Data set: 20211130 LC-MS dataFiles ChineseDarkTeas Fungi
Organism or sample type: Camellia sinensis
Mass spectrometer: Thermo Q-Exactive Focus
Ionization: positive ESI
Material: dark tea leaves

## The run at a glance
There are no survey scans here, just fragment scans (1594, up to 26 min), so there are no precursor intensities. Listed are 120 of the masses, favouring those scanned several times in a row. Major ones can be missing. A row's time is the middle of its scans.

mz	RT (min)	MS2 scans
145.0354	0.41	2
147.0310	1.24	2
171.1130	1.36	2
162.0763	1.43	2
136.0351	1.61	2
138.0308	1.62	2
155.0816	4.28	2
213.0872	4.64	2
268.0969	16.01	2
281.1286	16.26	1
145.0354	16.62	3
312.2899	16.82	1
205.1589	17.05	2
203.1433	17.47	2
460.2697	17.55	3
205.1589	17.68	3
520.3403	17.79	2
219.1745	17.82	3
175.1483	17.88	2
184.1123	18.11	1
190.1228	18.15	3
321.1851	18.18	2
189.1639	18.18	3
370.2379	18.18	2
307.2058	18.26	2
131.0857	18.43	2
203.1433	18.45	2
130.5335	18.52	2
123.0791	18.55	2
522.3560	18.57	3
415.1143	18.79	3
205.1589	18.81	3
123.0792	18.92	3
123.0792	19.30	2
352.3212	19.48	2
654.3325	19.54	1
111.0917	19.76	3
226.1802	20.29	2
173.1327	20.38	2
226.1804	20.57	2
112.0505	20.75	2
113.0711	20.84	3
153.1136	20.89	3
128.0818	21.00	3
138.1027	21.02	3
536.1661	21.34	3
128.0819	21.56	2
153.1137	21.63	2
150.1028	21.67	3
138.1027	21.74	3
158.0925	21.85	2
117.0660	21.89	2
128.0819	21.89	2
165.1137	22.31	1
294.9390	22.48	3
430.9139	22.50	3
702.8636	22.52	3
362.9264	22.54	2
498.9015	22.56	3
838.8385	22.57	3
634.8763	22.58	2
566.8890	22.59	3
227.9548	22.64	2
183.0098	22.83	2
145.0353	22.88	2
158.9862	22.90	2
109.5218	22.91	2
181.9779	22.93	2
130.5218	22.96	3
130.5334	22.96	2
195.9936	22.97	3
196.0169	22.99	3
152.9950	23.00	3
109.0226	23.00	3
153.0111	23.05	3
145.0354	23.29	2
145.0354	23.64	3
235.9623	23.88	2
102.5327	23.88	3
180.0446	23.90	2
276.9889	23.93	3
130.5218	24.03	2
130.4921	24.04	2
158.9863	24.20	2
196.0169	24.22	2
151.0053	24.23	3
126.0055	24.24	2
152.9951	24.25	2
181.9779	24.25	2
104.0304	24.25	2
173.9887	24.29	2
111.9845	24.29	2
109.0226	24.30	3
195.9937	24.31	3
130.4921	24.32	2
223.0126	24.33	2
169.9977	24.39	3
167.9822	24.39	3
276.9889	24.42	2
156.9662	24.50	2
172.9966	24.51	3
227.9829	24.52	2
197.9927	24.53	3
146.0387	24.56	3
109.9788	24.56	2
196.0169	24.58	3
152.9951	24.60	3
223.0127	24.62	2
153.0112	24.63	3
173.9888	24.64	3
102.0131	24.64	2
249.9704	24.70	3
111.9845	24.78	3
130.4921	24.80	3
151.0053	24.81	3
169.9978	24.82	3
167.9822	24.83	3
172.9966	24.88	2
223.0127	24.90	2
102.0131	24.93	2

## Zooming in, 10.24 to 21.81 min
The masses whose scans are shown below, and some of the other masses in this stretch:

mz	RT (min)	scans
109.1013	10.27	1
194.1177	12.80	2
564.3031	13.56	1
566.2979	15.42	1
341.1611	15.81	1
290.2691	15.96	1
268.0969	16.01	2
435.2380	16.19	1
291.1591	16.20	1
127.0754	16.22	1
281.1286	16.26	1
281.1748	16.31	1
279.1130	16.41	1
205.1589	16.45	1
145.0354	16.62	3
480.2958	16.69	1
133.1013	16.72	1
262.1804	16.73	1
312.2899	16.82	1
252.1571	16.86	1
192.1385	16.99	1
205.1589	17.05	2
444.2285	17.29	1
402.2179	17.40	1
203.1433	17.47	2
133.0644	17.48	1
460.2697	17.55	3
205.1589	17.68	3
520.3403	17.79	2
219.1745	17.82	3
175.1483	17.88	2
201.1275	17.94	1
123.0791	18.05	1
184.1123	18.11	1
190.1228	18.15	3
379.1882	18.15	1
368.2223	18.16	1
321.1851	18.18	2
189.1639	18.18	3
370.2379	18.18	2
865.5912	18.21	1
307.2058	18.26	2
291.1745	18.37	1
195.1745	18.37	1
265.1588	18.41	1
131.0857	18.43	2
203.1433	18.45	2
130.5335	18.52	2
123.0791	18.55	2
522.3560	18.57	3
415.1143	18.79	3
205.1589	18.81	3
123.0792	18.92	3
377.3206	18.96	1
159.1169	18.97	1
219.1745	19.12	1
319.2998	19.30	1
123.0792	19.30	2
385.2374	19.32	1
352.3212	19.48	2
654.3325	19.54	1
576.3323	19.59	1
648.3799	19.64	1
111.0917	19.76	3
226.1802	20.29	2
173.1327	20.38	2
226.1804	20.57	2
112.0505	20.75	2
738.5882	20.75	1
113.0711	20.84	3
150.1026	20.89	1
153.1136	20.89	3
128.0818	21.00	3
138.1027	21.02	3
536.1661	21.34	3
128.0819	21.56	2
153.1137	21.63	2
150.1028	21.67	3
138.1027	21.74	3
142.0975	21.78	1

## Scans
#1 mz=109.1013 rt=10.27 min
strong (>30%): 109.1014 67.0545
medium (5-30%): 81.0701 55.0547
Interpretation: The ion is C8H13+.
Annotated peaks: 55.0547 = C4H7+ (loss of C4H6); 67.0545 = C5H7+ (loss of C3H6); 81.0701 = C6H9+ (loss of C2H4); 109.1014 = C8H13+ precursor

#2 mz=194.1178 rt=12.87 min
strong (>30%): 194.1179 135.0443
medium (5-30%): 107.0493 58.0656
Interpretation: Likely formula C11H16NO2 ([M]+, ion C11H16NO2+).
Chance of each structure for C11H16NO2 [M]+: (4-carboxyphenyl)methyl-trimethylazanium, C[N+](C)(C)Cc1ccc(C(=O)O)cc1: 0.52; (3-carboxyphenyl)methyl-trimethylazanium, C[N+](C)(C)Cc1cccc(C(=O)O)c1: 0.06; none of these: 0.42
Annotated peaks: 58.0656 = C3H8N+; 107.0493 = C7H7O+ (loss of C4H9NO); 135.0443 = C8H7O2+ (loss of C3H9N); 194.1179 = C11H16NO2+ precursor

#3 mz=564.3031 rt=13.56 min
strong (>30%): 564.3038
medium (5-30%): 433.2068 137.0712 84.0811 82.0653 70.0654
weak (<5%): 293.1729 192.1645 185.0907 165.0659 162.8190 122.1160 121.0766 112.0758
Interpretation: Low-mass fragments fit 137.0712 C7H9N2O+, 121.0766 C7H9N2+, 112.0758 C6H10NO+, 84.0811 C5H10N+, 82.0653 C5H8N+, 70.0654 C4H8N+. No formula scored well. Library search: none.

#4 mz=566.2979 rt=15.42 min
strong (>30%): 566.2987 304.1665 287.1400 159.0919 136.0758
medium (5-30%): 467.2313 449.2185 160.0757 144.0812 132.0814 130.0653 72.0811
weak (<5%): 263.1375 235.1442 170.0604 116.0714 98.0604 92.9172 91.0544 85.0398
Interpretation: Likely formula C30H39N5O6 ([M+H]+, ion C30H40N5O6+). Class: Polypeptides.
Chance of each structure for C30H39N5O6 [M+H]+: CC(C)C(N)C(=O)NC(Cc1ccc(O)cc1)C(=O)NC(Cc1c[nH]c2ccccc12)C(=O)NC(C(=O)O)C(C)C (in silico): 0.19; none of these: 0.81
Annotated peaks: 72.0811 = C4H10N+; 85.0398 = C3H5N2O+; 91.0544 = C7H7+; 98.0604 = C5H8NO+; 116.0714 = C5H10NO2+; 130.0653 = C9H8N+; 132.0814 = C9H10N+; 136.0758 = C8H10NO+; 144.0812 = C10H10N+; 159.0919 = C10H11N2+; 160.0757 = C10H10NO+; 170.0604 = C11H8NO+; 235.1442 = C13H19N2O2+; 287.1400 = C16H19N2O3+; 304.1665 = C16H22N3O3+; 449.2185 = C25H29N4O4+; 566.2987 = C30H40N5O6+ precursor

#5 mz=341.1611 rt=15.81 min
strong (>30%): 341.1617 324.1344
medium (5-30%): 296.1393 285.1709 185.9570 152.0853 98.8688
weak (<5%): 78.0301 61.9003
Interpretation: Likely formula C18H20N4O3 ([M+H]+, ion C18H21N4O3+).
Annotated peaks: 285.1709 = C16H21N4O+ (loss of C2O2); 296.1393 = C17H18N3O2+ (loss of CH3NO); 324.1344 = C18H18N3O3+ (loss of NH3); 341.1617 = C18H21N4O3+ precursor

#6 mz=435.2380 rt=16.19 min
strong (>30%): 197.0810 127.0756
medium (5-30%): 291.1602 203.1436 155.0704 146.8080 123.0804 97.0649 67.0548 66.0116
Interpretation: The ion is C24H35O7+. Class: Pyrans.
Annotated peaks: 67.0548 = C5H7+; 97.0649 = C6H9O+; 123.0804 = C8H11O+; 127.0756 = C7H11O2+; 155.0704 = C8H11O3+; 197.0810 = C10H13O4+; 203.1436 = C14H19O+; 291.1602 = C17H23O4+

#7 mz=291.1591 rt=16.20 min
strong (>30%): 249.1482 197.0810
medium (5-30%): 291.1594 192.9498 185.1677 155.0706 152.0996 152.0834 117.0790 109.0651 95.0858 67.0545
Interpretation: Likely formula C17H22O4 ([M+H]+, ion C17H23O4+). Class: Pyrans.
Annotated peaks: 67.0545 = C5H7+; 95.0858 = C7H11+; 109.0651 = C7H9O+; 155.0706 = C8H11O3+; 197.0810 = C10H13O4+ (loss of C7H10); 249.1482 = C15H21O3+ (loss of C2H2O); 291.1594 = C17H23O4+ precursor

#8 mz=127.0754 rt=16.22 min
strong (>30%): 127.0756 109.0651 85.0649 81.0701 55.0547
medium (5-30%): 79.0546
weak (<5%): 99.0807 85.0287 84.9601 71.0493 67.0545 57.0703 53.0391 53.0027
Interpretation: The ion is C7H11O2+.
Annotated peaks: 53.0027 = C3HO+ (loss of C4H10O); 53.0391 = C4H5+ (loss of C3H6O2); 55.0547 = C4H7+ (loss of C3H4O2); 57.0703 = C4H9+ (loss of C3H2O2); 67.0545 = C5H7+ (loss of C2H4O2); 71.0493 = C4H7O+ (loss of C3H4O); 79.0546 = C6H7+ (loss of CH4O2); 81.0701 = C6H9+ (loss of CH2O2); 85.0287 = C4H5O2+ (loss of C3H6); 85.0649 = C5H9O+ (loss of C2H2O); 99.0807 = C6H11O+ (loss of CO); 109.0651 = C7H9O+ (loss of H2O); 127.0756 = C7H11O2+ precursor

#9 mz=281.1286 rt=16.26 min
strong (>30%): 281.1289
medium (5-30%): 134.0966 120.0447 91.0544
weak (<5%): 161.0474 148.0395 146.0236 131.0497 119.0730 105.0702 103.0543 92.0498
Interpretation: C17H16N2O2, seen as [M+H]+. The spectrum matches cyclopeptine, CN1C(=O)c2ccccc2NC(=O)C1Cc1ccccc1 (MSI level 2). Class: Organoheterocyclic compounds / Benzodiazepines.
Annotated peaks: 91.0544 = C7H7+ benzyl/tropylium; 92.0498 = C6H6N+; 103.0543 = C8H7+; 105.0702 = C8H9+; 119.0730 = C8H9N+•; 120.0447 = C7H6NO+; 131.0497 = C9H7O+; 134.0966 = C9H12N+; 148.0395 = C8H6NO2+; 281.1289 = C17H17N2O2+ precursor

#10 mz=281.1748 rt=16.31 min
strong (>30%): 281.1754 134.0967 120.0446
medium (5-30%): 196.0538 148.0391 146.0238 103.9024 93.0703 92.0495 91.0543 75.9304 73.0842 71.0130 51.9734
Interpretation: Low-mass fragments fit 134.0967 C9H12N+, 93.0703 C7H9+, 92.0495 C6H6N+, 91.0543 C7H7+, 71.0130 C3H3O2+. No formula scored well. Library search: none.

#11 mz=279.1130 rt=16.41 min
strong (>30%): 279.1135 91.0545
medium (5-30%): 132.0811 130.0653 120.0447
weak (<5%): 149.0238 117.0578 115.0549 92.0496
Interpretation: Level 3: C17H14N2O2 | [M+H]+ | 3-benzylidene-4-methyl-1H-1,4-benzodiazepine-2,5-dione or isomer | CN1C(=O)c2ccccc2NC(=O)C1=Cc1ccccc1.
Annotated peaks: 91.0545 = C7H7+; 92.0496 = C6H6N+; 115.0549 = C9H7+; 120.0447 = C7H6NO+; 130.0653 = C9H8N+; 132.0811 = C9H10N+; 279.1135 = C17H15N2O2+ precursor

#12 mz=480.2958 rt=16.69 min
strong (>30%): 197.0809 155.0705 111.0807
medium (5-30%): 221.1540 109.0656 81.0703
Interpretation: Formula candidates: C26H42NO7+ 0.87. Assuming C26H42NO7+: fragments: 221.1540 C14H21O2+, 197.0809 C10H13O4+, 155.0705 C8H11O3+, 111.0807 C7H11O+, 109.0656 C7H9O+, 81.0703 C6H9+. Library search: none.

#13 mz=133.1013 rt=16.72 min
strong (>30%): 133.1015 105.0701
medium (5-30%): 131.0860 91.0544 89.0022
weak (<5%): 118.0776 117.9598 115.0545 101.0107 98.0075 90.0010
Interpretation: The ion is C10H13+.
Annotated peaks: 91.0544 = C7H7+ (loss of C3H6); 105.0701 = C8H9+ (loss of C2H4); 133.1015 = C10H13+ precursor

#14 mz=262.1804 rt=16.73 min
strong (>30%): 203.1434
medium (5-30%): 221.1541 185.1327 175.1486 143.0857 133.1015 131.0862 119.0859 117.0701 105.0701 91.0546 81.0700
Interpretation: Best ion formula, uncertain: C16H24NO2+.
Annotated peaks: 81.0700 = C6H9+; 91.0546 = C7H7+; 105.0701 = C8H9+; 117.0701 = C9H9+; 119.0859 = C9H11+; 131.0862 = C10H11+; 133.1015 = C10H13+; 143.0857 = C11H11+; 175.1486 = C13H19+ (loss of C3H5NO2); 185.1327 = C14H17+ (loss of C2H7NO2); 203.1434 = C14H19O+ (loss of C2H5NO); 221.1541 = C14H21O2+ (loss of C2H3N)

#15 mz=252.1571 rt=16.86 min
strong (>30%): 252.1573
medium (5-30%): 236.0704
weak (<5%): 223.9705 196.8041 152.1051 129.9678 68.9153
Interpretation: Best ion formula, uncertain: C12H23NNaO3+.

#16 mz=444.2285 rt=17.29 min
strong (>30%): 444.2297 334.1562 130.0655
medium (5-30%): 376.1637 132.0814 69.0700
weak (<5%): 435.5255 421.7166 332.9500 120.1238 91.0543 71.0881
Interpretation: Likely Puberulin, C=CC(C)(C)C12CC3C(=O)NC(Cc4ccccc4)C(=O)N3C1N(C(C)=O)c1ccccc12 or a close isomer (C27H29N3O3, [M+H]+).
Annotated peaks: 69.0700 = C5H9+; 91.0543 = C7H7+; 130.0655 = C9H8N+; 132.0814 = C9H10N+; 334.1562 = C20H20N3O2+; 444.2297 = C27H30N3O3+ precursor

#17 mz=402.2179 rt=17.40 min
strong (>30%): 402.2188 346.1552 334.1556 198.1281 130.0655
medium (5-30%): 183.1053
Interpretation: Likely formula C25H27N3O2 ([M+H]+, ion C25H28N3O2+). Class: Indoles and derivatives.
Chance of each structure for C25H27N3O2 [M+H]+: C=CC(C)(C)C12CC3C(=O)NC(Cc4ccccc4)C(=O)N3C1Nc1ccccc12: 0.16; CC(C)=CCC12CC3C(=O)NC(Cc4ccccc4)C(=O)N3C1Nc1ccccc12: 0.11; CC(C)=CCc1[nH]c2ccccc2c1CC1NC(=O)C(Cc2ccccc2)NC1=O: 0.04; Penicimutatin, CC(C)=CCn1cc(CC2NC(=O)C(Cc3ccccc3)NC2=O)c2ccccc21: 0.04; none of these: 0.65
Annotated peaks: 130.0655 = C9H8N+; 198.1281 = C14H16N+; 334.1556 = C20H20N3O2+ (loss of C5H8); 346.1552 = C21H20N3O2+ (loss of C4H8); 402.2188 = C25H28N3O2+ precursor

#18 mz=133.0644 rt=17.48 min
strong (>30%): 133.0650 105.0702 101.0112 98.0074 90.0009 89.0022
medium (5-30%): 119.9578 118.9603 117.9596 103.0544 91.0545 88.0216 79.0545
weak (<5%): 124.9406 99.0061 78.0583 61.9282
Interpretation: The ion is C9H9O+.
Annotated peaks: 79.0545 = C6H7+ (loss of C3H2O); 91.0545 = C7H7+ (loss of C2H2O); 103.0544 = C8H7+ (loss of CH2O); 105.0702 = C8H9+ (loss of CO); 133.0650 = C9H9O+ precursor

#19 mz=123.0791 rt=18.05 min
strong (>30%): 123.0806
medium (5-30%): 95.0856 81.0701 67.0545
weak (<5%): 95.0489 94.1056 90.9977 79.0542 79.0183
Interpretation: The ion is C8H11O+.
Annotated peaks: 67.0545 = C5H7+ (loss of C3H4O); 79.0183 = C5H3O+ (loss of C3H8); 79.0542 = C6H7+ (loss of C2H4O); 81.0701 = C6H9+ (loss of C2H2O); 95.0489 = C6H7O+ (loss of C2H4); 95.0856 = C7H11+ (loss of CO); 123.0806 = C8H11O+ precursor

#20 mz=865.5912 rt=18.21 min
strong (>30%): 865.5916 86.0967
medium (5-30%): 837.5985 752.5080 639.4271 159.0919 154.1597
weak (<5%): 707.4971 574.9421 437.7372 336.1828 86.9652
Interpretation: Mass differences fit CO to 837.5985. Low-mass fragments fit 159.0919 C10H11N2+, 154.1597 C10H20N+, 86.0967 C5H12N+. No formula scored well. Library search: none.

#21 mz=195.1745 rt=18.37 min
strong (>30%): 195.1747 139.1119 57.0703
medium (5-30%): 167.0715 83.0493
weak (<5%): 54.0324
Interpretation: Likely formula C13H22O ([M+H]+, ion C13H23O+).
Annotated peaks: 57.0703 = C4H9+; 83.0493 = C5H7O+; 139.1119 = C9H15O+ (loss of C4H8); 195.1747 = C13H23O+ precursor

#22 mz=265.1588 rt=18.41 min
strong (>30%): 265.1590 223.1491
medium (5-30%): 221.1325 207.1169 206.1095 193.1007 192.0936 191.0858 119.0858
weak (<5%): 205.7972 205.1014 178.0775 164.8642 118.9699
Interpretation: The ion is C19H21O+.
Annotated peaks: 119.0858 = C9H11+; 178.0775 = C14H10+•; 191.0858 = C15H11+ (loss of C4H10O); 192.0936 = C15H12+•; 193.1007 = C15H13+ (loss of C4H8O); 205.1014 = C16H13+ (loss of C3H8O); 206.1095 = C16H14+•; 207.1169 = C16H15+ (loss of C3H6O); 221.1325 = C17H17+ (loss of C2H4O); 223.1491 = C17H19+ (loss of C2H2O); 265.1590 = C19H21O+ precursor

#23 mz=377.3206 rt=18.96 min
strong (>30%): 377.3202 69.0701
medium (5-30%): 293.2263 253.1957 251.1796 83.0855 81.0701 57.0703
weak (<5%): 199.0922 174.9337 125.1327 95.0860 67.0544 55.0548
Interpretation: The ion is C28H41+. Class: Steroids and steroid derivatives.
Annotated peaks: 55.0548 = C4H7+; 57.0703 = C4H9+; 67.0544 = C5H7+; 69.0701 = C5H9+; 81.0701 = C6H9+; 83.0855 = C6H11+; 95.0860 = C7H11+; 125.1327 = C9H17+; 251.1796 = C19H23+; 253.1957 = C19H25+; 293.2263 = C22H29+ (loss of C6H12); 377.3202 = C28H41+ precursor

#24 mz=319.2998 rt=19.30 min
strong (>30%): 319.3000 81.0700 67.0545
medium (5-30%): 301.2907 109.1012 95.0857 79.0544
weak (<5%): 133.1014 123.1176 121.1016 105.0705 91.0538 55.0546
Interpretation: The ion is C22H39O+. Class: Fatty Acyls.
Annotated peaks: 55.0546 = C4H7+; 67.0545 = C5H7+; 79.0544 = C6H7+; 81.0700 = C6H9+; 91.0538 = C7H7+; 95.0857 = C7H11+; 105.0705 = C8H9+; 109.1012 = C8H13+; 121.1016 = C9H13+; 123.1176 = C9H15+; 133.1014 = C10H13+; 301.2907 = C22H37+ (loss of H2O); 319.3000 = C22H39O+ precursor

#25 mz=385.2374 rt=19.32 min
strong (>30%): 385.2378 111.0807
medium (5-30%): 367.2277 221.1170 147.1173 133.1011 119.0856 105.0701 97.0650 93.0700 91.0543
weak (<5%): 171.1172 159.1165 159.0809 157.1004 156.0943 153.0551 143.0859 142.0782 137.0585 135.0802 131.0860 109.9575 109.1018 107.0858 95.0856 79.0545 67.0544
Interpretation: The ion is C24H33O4+.
Annotated peaks: 67.0544 = C5H7+; 79.0545 = C6H7+; 91.0543 = C7H7+; 93.0700 = C7H9+; 95.0856 = C7H11+; 97.0650 = C6H9O+; 105.0701 = C8H9+; 107.0858 = C8H11+; 109.1018 = C8H13+; 111.0807 = C7H11O+; 119.0856 = C9H11+; 131.0860 = C10H11+; 133.1011 = C10H13+; 135.0802 = C9H11O+; 143.0859 = C11H11+; 147.1173 = C11H15+; 153.0551 = C8H9O3+; 159.0809 = C11H11O+; 159.1165 = C12H15+; 171.1172 = C13H15+; 221.1170 = C13H17O3+; 367.2277 = C24H31O3+ (loss of H2O); 385.2378 = C24H33O4+ precursor

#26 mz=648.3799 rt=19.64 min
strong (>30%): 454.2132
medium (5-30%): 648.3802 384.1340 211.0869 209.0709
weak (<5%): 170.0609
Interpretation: No formula scored well. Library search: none.

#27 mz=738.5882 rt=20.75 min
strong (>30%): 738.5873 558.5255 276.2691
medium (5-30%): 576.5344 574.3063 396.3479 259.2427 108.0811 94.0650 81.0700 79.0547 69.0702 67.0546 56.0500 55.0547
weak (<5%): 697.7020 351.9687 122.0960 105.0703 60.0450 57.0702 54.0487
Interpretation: A weak lead: HexCer 37:3;O2, C43H79NO8, [M+H]+.
Annotated peaks: 55.0547 = C4H7+; 56.0500 = C3H6N+; 57.0702 = C4H9+; 60.0450 = C2H6NO+; 67.0546 = C5H7+; 69.0702 = C5H9+; 79.0547 = C6H7+; 81.0700 = C6H9+; 94.0650 = C6H8N+; 105.0703 = C8H9+; 108.0811 = C7H10N+; 122.0960 = C8H12N+; 259.2427 = C19H31+; 276.2691 = C19H34N+; 396.3479 = C24H46NO3+; 558.5255 = C37H68NO2+; 576.5344 = C37H70NO3+; 738.5873 = C43H80NO8+ precursor

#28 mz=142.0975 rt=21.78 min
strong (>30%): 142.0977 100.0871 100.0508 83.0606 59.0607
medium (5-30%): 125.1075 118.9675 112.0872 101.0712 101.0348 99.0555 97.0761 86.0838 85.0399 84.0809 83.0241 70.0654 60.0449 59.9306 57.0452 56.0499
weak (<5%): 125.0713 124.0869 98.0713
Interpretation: The ion is C6H12N3O+.
Annotated peaks: 56.0499 = C3H6N+ (loss of C3H6N2O); 57.0452 = C2H5N2+ (loss of C4H7NO); 59.0607 = C2H7N2+ (loss of C4H5NO); 60.0449 = C2H6NO+ (loss of C4H6N2); 70.0654 = C4H8N+ (loss of C2H4N2O); 83.0241 = C3H3N2O+ (loss of C3H9N); 83.0606 = C4H7N2+ (loss of C2H5NO); 84.0809 = C5H10N+ (loss of CH2N2O); 85.0399 = C3H5N2O+ (loss of C3H7N); 97.0761 = C5H9N2+ (loss of CH3NO); 98.0713 = C4H8N3+ (loss of C2H4O); 99.0555 = C4H7N2O+ (loss of C2H5N); 100.0508 = C3H6N3O+ (loss of C3H6); 100.0871 = C4H10N3+ (loss of C2H2O); 101.0712 = C4H9N2O+ (loss of C2H3N); 112.0872 = C5H10N3+ (loss of CH2O); 124.0869 = C6H10N3+ (loss of H2O); 125.0713 = C6H9N2O+ (loss of NH3); 142.0977 = C6H12N3O+ precursor

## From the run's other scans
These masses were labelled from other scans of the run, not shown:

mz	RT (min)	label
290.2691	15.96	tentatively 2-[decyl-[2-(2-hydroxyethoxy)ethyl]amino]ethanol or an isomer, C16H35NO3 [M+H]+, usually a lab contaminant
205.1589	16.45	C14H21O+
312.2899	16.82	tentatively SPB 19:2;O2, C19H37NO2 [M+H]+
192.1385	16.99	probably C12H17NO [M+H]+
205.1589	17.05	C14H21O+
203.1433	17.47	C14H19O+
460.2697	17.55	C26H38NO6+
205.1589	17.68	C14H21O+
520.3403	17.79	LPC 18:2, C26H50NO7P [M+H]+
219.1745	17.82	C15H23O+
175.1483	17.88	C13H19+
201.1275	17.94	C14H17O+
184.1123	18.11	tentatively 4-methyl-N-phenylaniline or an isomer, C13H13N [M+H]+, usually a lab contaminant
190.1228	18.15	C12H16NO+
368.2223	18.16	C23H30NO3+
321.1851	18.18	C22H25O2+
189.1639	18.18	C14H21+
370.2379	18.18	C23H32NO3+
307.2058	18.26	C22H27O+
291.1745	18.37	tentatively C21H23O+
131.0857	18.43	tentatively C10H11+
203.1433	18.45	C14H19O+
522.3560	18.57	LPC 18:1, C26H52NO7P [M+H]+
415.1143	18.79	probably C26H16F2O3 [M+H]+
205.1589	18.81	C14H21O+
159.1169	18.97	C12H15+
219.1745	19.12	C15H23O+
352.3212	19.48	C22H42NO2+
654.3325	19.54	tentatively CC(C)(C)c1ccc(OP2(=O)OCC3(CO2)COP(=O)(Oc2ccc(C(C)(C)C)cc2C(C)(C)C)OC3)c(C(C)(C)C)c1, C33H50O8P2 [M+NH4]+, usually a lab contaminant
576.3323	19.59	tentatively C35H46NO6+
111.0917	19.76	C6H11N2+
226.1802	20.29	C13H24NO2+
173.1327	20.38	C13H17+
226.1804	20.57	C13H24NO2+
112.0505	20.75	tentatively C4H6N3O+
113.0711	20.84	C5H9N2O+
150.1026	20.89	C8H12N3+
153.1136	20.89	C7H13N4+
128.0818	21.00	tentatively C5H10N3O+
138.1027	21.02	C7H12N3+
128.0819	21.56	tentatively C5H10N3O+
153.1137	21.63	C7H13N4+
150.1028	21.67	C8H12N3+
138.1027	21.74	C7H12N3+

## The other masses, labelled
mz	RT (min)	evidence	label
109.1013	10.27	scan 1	C8H13+
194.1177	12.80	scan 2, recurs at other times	probably C11H16NO2 [M]+ (perhaps background, or a peak's tail)
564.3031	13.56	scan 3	unlabelled
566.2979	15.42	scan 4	probably C30H39N5O6 [M+H]+
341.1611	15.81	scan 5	probably C18H20N4O3 [M+H]+
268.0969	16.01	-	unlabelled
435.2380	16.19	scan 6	C24H35O7+
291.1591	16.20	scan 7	probably C17H22O4 [M+H]+
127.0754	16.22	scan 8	C7H11O2+
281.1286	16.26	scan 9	putatively cyclopeptine, C17H16N2O2 [M+H]+
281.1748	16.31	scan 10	unlabelled
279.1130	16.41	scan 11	tentatively 3-benzylidene-4-methyl-1H-1,4-benzodiazepine-2,5-dione or an isomer, C17H14N2O2 [M+H]+
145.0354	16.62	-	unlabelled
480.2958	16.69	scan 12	unlabelled
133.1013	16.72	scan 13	C10H13+
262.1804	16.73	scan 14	tentatively C16H24NO2+
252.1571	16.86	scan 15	tentatively C12H23NNaO3+
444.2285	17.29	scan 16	likely Puberulin or an isomer, C27H29N3O3 [M+H]+
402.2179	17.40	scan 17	probably C25H27N3O2 [M+H]+
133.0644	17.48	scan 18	C9H9O+
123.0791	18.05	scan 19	C8H11O+
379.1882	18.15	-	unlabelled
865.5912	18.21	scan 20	unlabelled
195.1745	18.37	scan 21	probably C13H22O [M+H]+
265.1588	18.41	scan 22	C19H21O+
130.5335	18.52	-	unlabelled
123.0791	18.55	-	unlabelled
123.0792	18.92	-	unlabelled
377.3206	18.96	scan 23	C28H41+
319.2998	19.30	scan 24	C22H39O+
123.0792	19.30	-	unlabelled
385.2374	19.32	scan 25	C24H33O4+
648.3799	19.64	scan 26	unlabelled
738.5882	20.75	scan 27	tentatively HexCer 37:3;O2, C43H79NO8 [M+H]+
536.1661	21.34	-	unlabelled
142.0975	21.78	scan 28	C6H12N3O+